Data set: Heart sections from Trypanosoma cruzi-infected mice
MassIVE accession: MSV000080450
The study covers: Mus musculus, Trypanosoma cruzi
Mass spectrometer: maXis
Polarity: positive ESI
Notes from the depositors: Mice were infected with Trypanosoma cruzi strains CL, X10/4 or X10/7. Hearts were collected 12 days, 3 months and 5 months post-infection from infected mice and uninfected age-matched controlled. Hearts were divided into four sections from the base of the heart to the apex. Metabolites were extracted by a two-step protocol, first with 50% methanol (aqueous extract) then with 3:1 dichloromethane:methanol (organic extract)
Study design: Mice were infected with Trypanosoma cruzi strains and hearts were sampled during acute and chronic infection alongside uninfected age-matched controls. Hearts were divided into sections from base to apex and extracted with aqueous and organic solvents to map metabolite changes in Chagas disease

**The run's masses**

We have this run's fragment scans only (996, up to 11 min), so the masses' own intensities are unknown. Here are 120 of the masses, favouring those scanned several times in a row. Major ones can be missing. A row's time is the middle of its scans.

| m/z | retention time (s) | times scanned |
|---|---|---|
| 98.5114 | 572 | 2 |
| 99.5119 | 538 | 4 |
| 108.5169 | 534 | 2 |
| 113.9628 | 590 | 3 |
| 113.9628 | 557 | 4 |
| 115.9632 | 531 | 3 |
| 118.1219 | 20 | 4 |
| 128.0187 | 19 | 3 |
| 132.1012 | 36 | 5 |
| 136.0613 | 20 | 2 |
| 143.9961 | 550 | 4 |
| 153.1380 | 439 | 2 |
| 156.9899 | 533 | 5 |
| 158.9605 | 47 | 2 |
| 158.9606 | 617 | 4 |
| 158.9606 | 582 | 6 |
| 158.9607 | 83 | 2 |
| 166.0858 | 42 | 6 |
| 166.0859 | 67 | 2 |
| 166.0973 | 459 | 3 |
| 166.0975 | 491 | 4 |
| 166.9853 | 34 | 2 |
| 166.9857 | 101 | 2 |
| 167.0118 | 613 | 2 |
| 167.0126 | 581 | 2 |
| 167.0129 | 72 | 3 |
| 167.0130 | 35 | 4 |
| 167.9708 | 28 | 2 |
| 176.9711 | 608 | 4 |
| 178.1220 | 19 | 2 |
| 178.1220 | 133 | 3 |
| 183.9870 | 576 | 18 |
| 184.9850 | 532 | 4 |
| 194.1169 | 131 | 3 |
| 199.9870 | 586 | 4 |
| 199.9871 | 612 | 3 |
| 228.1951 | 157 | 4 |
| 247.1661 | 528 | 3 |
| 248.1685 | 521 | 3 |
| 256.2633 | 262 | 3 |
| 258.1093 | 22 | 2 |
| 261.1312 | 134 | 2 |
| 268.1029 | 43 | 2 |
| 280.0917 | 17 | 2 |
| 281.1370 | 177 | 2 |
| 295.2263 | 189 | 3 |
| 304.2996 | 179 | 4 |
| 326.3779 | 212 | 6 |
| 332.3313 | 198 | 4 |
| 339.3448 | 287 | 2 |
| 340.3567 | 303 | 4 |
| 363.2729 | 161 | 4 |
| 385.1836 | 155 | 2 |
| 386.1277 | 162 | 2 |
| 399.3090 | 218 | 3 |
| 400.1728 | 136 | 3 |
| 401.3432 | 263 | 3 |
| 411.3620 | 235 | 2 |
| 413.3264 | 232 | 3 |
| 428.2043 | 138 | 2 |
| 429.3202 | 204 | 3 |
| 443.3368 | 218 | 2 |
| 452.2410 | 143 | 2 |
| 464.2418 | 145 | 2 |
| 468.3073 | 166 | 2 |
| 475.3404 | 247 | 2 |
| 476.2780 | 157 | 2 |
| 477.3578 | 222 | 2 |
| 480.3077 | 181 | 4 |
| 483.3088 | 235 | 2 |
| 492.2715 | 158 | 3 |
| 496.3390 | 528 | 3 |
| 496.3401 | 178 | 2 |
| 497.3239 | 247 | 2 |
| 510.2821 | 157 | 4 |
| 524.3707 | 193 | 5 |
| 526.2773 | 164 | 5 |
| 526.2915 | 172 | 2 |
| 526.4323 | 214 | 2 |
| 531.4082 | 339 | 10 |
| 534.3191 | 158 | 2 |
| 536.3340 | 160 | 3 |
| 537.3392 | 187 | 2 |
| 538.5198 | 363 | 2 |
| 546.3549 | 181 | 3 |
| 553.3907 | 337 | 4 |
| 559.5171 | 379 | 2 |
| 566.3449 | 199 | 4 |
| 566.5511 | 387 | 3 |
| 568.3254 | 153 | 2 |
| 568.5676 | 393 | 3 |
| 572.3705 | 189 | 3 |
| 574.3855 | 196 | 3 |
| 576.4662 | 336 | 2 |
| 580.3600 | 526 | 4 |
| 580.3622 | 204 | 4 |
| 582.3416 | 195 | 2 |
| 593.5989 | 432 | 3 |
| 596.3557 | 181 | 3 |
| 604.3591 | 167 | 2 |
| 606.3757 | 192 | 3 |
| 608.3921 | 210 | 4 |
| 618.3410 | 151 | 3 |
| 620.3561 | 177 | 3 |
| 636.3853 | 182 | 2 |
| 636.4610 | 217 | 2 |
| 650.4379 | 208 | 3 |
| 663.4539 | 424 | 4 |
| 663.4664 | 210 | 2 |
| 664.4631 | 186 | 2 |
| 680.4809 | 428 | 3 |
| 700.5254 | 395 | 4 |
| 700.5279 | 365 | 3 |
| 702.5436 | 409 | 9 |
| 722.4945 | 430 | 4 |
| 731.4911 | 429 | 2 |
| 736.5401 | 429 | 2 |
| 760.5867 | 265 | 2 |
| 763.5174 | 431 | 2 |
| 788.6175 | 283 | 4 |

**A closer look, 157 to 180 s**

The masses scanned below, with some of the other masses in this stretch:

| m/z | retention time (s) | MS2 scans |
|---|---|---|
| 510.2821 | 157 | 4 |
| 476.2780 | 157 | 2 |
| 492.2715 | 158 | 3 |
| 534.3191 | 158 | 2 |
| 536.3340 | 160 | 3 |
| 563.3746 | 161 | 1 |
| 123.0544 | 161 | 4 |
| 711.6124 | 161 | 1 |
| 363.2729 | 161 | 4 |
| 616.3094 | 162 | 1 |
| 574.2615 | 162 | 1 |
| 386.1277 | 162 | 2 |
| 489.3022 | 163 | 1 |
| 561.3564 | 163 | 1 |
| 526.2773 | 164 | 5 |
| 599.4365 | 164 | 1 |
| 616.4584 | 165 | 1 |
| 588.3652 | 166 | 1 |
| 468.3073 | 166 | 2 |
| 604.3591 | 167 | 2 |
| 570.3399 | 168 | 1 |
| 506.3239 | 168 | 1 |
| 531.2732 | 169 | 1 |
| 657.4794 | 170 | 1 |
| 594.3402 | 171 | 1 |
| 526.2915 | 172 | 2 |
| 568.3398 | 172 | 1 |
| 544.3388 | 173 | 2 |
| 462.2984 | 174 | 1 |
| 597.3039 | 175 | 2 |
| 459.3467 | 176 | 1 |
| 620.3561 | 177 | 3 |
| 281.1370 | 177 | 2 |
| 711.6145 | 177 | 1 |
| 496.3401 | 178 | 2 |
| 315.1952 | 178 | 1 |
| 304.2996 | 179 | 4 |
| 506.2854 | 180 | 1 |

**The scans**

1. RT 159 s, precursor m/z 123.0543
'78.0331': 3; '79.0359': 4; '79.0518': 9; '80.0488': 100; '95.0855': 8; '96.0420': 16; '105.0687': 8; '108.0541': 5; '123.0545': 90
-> Precursor loses HCN to 96.0420, HNCO to 80.0488. Ion C6H7N2O+, likely [M+H]+ of C6H6N2O; structure open. Confidence 0.86. Class: Pyridines and derivatives. A better scan would help confirm this.
Possible structures for C6H6N2O [M+H]+ (probability): Nicotinamide, NC(=O)c1cccnc1, p=31%; 4H-pyrrolo[1,2-e][1,2,5]oxadiazine, C1=NOc2cccn2C1, p=3%; Isonicotinamide, NC(=O)c1ccncc1, p=3%; none of these, p=63%

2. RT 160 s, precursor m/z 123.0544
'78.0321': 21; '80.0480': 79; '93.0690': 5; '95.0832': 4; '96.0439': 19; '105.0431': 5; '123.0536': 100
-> Precursor loses HNCO to 80.0480, CH3NO to 78.0321. [M+H]+ of C6H6N2O; best candidate, uncertain: Nicotinamide, NC(=O)c1cccnc1. Confidence 0.64. Class: Pyridines and derivatives.
Possible structures for C6H6N2O [M+H]+ (probability): Nicotinamide, NC(=O)c1cccnc1, p=64%; none of these, p=36%

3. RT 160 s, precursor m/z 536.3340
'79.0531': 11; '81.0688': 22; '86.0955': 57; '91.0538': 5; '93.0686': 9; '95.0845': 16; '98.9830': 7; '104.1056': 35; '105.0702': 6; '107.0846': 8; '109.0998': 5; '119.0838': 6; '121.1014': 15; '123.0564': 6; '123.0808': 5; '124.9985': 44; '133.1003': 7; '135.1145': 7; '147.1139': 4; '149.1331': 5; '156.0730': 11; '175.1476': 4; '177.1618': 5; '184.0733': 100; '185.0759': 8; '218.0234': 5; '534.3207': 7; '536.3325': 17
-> Ion C26H51NO8P+, likely [M+H]+ of C26H50NO8P; structure open. Confidence 0.94.

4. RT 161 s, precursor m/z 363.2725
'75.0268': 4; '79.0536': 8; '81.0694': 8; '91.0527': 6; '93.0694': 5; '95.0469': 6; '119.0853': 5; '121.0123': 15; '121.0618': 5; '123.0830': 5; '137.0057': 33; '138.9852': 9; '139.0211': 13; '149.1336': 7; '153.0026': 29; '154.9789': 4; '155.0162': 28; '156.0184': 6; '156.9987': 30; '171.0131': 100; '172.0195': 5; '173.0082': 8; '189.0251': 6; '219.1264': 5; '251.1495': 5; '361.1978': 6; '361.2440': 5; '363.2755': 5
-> By mass alone: 93.0694 C7H9+, 81.0694 C6H9+. No formula scored well. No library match.

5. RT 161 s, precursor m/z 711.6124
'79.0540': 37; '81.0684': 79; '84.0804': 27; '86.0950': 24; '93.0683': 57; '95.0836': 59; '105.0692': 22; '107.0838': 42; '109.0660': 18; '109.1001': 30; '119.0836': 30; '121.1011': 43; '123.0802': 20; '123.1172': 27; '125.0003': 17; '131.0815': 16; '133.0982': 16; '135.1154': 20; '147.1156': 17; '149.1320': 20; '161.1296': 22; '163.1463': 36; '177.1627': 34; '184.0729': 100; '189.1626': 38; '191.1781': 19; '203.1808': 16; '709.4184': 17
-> By mass alone: 123.1172 C9H15+, 121.1011 C9H13+, 86.0950 C5H12N+, 84.0804 C5H10N+, 79.0540 C6H7+. No formula scored well. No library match.

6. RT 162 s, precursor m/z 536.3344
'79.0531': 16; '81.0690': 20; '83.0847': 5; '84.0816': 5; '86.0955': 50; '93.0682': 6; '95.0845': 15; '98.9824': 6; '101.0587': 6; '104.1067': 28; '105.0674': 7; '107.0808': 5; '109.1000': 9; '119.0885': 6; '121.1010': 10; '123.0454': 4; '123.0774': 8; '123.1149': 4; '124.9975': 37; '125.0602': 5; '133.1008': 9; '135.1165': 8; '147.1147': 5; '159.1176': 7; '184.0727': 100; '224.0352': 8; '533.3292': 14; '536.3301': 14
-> Ion C26H51NO8P+, likely [M+H]+ of C26H50NO8P; structure open. Confidence 0.92. Class: Glycerophospholipids.

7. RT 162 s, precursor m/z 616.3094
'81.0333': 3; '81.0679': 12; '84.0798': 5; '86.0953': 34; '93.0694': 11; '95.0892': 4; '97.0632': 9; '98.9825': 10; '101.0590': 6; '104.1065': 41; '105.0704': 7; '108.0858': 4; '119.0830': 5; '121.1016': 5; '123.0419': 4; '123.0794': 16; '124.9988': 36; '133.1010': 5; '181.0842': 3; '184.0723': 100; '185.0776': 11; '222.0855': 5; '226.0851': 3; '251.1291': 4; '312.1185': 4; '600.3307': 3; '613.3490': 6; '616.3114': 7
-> By mass alone: 133.1010 C10H13+, 121.1016 C9H13+, 104.1065 C5H14NO+, 93.0694 C7H9+, 86.0953 C5H12N+. Tentative formulas, best first: C31H47NNaO10+ 0.10. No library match.

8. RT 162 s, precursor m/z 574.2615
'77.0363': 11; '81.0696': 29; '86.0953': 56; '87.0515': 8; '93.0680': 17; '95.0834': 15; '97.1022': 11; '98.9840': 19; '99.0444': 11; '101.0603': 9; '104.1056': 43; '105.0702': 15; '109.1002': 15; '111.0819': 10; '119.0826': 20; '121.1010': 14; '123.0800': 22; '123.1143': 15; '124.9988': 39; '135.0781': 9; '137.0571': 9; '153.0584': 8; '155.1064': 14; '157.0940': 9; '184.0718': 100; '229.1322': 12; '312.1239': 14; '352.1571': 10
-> By mass alone: 121.1010 C9H13+, 104.1056 C5H14NO+, 101.0603 C5H9O2+, 86.0953 C5H12N+, 81.0696 C6H9+. No formula scored well. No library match.

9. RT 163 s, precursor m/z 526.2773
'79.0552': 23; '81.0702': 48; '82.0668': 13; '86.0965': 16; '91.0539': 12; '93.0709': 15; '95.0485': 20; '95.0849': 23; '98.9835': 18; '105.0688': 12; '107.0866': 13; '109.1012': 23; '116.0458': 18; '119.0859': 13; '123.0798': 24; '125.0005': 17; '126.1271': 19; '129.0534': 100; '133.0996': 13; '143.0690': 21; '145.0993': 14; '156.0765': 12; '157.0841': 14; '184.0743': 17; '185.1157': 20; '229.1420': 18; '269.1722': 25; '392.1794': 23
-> By mass alone: 126.1271 C8H16N+, 109.1012 C8H13+, 95.0849 C7H11+, 81.0702 C6H9+, 79.0552 C6H7+. Tentative formulas, best first: C23H45NO10P+ 0.17. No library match.

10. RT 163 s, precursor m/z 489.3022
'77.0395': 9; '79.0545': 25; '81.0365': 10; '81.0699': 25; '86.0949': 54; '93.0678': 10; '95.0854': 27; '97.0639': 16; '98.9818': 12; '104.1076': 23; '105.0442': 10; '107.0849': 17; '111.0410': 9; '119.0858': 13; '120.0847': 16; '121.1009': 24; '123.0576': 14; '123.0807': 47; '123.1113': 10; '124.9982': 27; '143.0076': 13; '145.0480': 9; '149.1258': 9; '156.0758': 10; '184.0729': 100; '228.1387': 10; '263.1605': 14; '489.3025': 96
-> By mass alone: 123.0807 C8H11O+, 95.0854 C7H11+, 86.0949 C5H12N+, 81.0699 C6H9+, 79.0545 C6H7+. No formula scored well. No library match.

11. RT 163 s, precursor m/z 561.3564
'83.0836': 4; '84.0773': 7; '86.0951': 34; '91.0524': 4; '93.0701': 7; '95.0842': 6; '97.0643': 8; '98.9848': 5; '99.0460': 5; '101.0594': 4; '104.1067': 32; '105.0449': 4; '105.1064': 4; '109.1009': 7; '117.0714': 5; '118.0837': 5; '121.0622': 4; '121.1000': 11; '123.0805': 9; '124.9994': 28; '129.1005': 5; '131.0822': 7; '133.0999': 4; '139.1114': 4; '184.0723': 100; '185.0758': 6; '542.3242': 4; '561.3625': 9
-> By mass alone: 109.1009 C8H13+, 104.1067 C5H14NO+, 93.0701 C7H9+, 86.0951 C5H12N+. No formula scored well. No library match.

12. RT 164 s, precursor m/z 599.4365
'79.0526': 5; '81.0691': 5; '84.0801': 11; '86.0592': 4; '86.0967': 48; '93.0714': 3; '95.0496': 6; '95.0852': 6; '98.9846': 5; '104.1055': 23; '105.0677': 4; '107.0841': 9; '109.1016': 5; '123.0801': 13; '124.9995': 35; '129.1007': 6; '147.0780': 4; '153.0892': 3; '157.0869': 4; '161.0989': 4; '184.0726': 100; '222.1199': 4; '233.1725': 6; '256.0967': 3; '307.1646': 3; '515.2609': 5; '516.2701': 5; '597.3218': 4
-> By mass alone: 104.1055 C5H14NO+, 95.0852 C7H11+, 95.0496 C6H7O+, 86.0967 C5H12N+, 84.0801 C5H10N+. No formula scored well. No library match.

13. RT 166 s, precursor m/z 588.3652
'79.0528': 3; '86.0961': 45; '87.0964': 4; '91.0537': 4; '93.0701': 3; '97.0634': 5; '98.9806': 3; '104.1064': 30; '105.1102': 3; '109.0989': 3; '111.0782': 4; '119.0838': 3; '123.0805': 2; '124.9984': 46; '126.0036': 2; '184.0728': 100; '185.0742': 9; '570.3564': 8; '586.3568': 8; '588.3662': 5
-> Lipid PC 22:3 (C30H54NO8P, [M+H]+); chains and positions are not fixed. Confidence 0.90.

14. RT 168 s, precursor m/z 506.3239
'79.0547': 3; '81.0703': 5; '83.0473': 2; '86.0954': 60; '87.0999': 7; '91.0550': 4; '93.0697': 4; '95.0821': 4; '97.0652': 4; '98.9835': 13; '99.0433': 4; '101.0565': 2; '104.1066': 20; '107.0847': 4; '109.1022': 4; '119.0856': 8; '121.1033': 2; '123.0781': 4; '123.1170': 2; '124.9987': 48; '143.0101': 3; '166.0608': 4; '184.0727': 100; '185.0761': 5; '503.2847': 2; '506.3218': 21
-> [M+H]+ of LPC 17:2, C25H48NO7P (rule-based lipid annotation).

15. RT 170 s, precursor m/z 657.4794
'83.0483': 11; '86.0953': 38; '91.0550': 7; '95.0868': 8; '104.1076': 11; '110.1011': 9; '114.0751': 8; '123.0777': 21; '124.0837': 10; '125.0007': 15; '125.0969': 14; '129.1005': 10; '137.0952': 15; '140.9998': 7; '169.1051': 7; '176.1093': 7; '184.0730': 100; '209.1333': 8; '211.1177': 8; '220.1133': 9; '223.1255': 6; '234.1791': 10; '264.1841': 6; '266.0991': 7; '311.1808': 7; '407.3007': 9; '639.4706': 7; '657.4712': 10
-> By mass alone: 104.1076 C5H14NO+, 86.0953 C5H12N+. No formula scored well. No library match.

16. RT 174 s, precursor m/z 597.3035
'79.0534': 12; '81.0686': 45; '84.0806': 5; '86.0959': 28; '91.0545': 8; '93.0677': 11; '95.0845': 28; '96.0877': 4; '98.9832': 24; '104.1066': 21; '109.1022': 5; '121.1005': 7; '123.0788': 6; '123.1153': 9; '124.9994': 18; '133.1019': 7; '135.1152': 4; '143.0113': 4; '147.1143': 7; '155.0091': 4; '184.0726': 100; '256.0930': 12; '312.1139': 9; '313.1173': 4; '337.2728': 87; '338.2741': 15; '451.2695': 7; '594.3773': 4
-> By mass alone: 121.1005 C9H13+, 104.1066 C5H14NO+, 86.0959 C5H12N+, 84.0806 C5H10N+. No formula scored well. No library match.

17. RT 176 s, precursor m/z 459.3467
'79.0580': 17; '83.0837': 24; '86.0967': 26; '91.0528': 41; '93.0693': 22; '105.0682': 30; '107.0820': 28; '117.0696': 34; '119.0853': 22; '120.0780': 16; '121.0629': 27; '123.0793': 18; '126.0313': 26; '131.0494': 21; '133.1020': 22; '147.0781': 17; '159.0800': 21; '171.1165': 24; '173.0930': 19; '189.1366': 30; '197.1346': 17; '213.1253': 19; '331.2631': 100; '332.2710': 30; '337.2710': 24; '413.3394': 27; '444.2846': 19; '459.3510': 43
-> Precursor loses CH2O2 to 413.3394. By mass alone: 119.0853 C9H11+, 117.0696 C9H9+, 93.0693 C7H9+, 86.0967 C5H12N+, 83.0837 C6H11+. No formula scored well. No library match.

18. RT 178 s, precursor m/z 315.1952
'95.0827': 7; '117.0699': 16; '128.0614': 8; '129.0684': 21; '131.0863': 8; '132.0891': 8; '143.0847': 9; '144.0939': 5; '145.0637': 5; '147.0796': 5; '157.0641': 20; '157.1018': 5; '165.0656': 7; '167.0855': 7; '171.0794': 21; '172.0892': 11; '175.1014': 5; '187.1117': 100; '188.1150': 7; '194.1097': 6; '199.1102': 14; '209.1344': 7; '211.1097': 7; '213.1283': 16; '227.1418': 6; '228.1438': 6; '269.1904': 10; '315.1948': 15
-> Level 3: C20H26O3 | [M+H]+ | 1,4a-dimethyl-9-oxo-7-propan-2-yl-3,4,10,10a-tetrahydro-2H-phenanthrene-1-carboxylic acid or isomer | CC(C)c1ccc2c(c1)C(=O)CC1C(C)(C(=O)O)CCCC21C

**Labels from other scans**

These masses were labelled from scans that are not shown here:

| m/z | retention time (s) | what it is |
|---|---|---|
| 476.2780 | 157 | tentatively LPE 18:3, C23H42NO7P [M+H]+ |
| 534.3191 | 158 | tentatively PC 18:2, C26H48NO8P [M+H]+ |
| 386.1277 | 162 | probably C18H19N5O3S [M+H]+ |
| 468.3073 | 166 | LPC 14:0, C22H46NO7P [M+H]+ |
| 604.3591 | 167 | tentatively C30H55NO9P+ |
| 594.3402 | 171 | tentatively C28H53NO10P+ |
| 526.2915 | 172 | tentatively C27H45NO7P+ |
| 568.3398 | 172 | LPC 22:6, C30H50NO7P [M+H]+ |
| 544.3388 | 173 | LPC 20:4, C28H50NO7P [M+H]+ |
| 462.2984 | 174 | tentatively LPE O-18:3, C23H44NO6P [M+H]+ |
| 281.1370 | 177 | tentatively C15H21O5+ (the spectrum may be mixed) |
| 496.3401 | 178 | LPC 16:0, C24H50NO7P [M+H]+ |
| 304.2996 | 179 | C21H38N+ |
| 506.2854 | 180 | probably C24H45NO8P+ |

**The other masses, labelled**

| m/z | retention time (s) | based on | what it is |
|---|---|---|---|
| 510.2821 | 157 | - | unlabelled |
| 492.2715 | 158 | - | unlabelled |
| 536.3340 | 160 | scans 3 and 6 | probably C26H50NO8P [M+H]+ |
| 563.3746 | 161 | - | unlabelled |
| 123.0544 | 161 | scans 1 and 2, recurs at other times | tentatively Nicotinamide, C6H6N2O [M+H]+ (perhaps background, or a peak's tail) |
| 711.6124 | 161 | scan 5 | unlabelled |
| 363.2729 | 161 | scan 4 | unlabelled |
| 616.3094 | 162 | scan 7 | unlabelled |
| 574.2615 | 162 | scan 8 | unlabelled |
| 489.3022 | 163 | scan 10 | unlabelled |
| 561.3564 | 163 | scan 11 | unlabelled |
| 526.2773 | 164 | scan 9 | unlabelled |
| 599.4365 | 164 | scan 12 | unlabelled |
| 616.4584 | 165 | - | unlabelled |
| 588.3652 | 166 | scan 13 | PC 22:3, C30H54NO8P [M+H]+ |
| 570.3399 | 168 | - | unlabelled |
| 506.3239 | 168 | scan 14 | LPC 17:2, C25H48NO7P [M+H]+ |
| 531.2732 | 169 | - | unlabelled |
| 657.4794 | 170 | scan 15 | unlabelled |
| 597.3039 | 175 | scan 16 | unlabelled |
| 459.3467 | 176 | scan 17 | unlabelled |
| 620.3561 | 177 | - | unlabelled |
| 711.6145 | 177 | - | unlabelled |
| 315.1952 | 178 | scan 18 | tentatively 1,4a-dimethyl-9-oxo-7-propan-2-yl-3,4,10,10a-tetrahydro-2H-phenanthrene-1-carboxylic acid or an isomer, C20H26O3 [M+H]+ |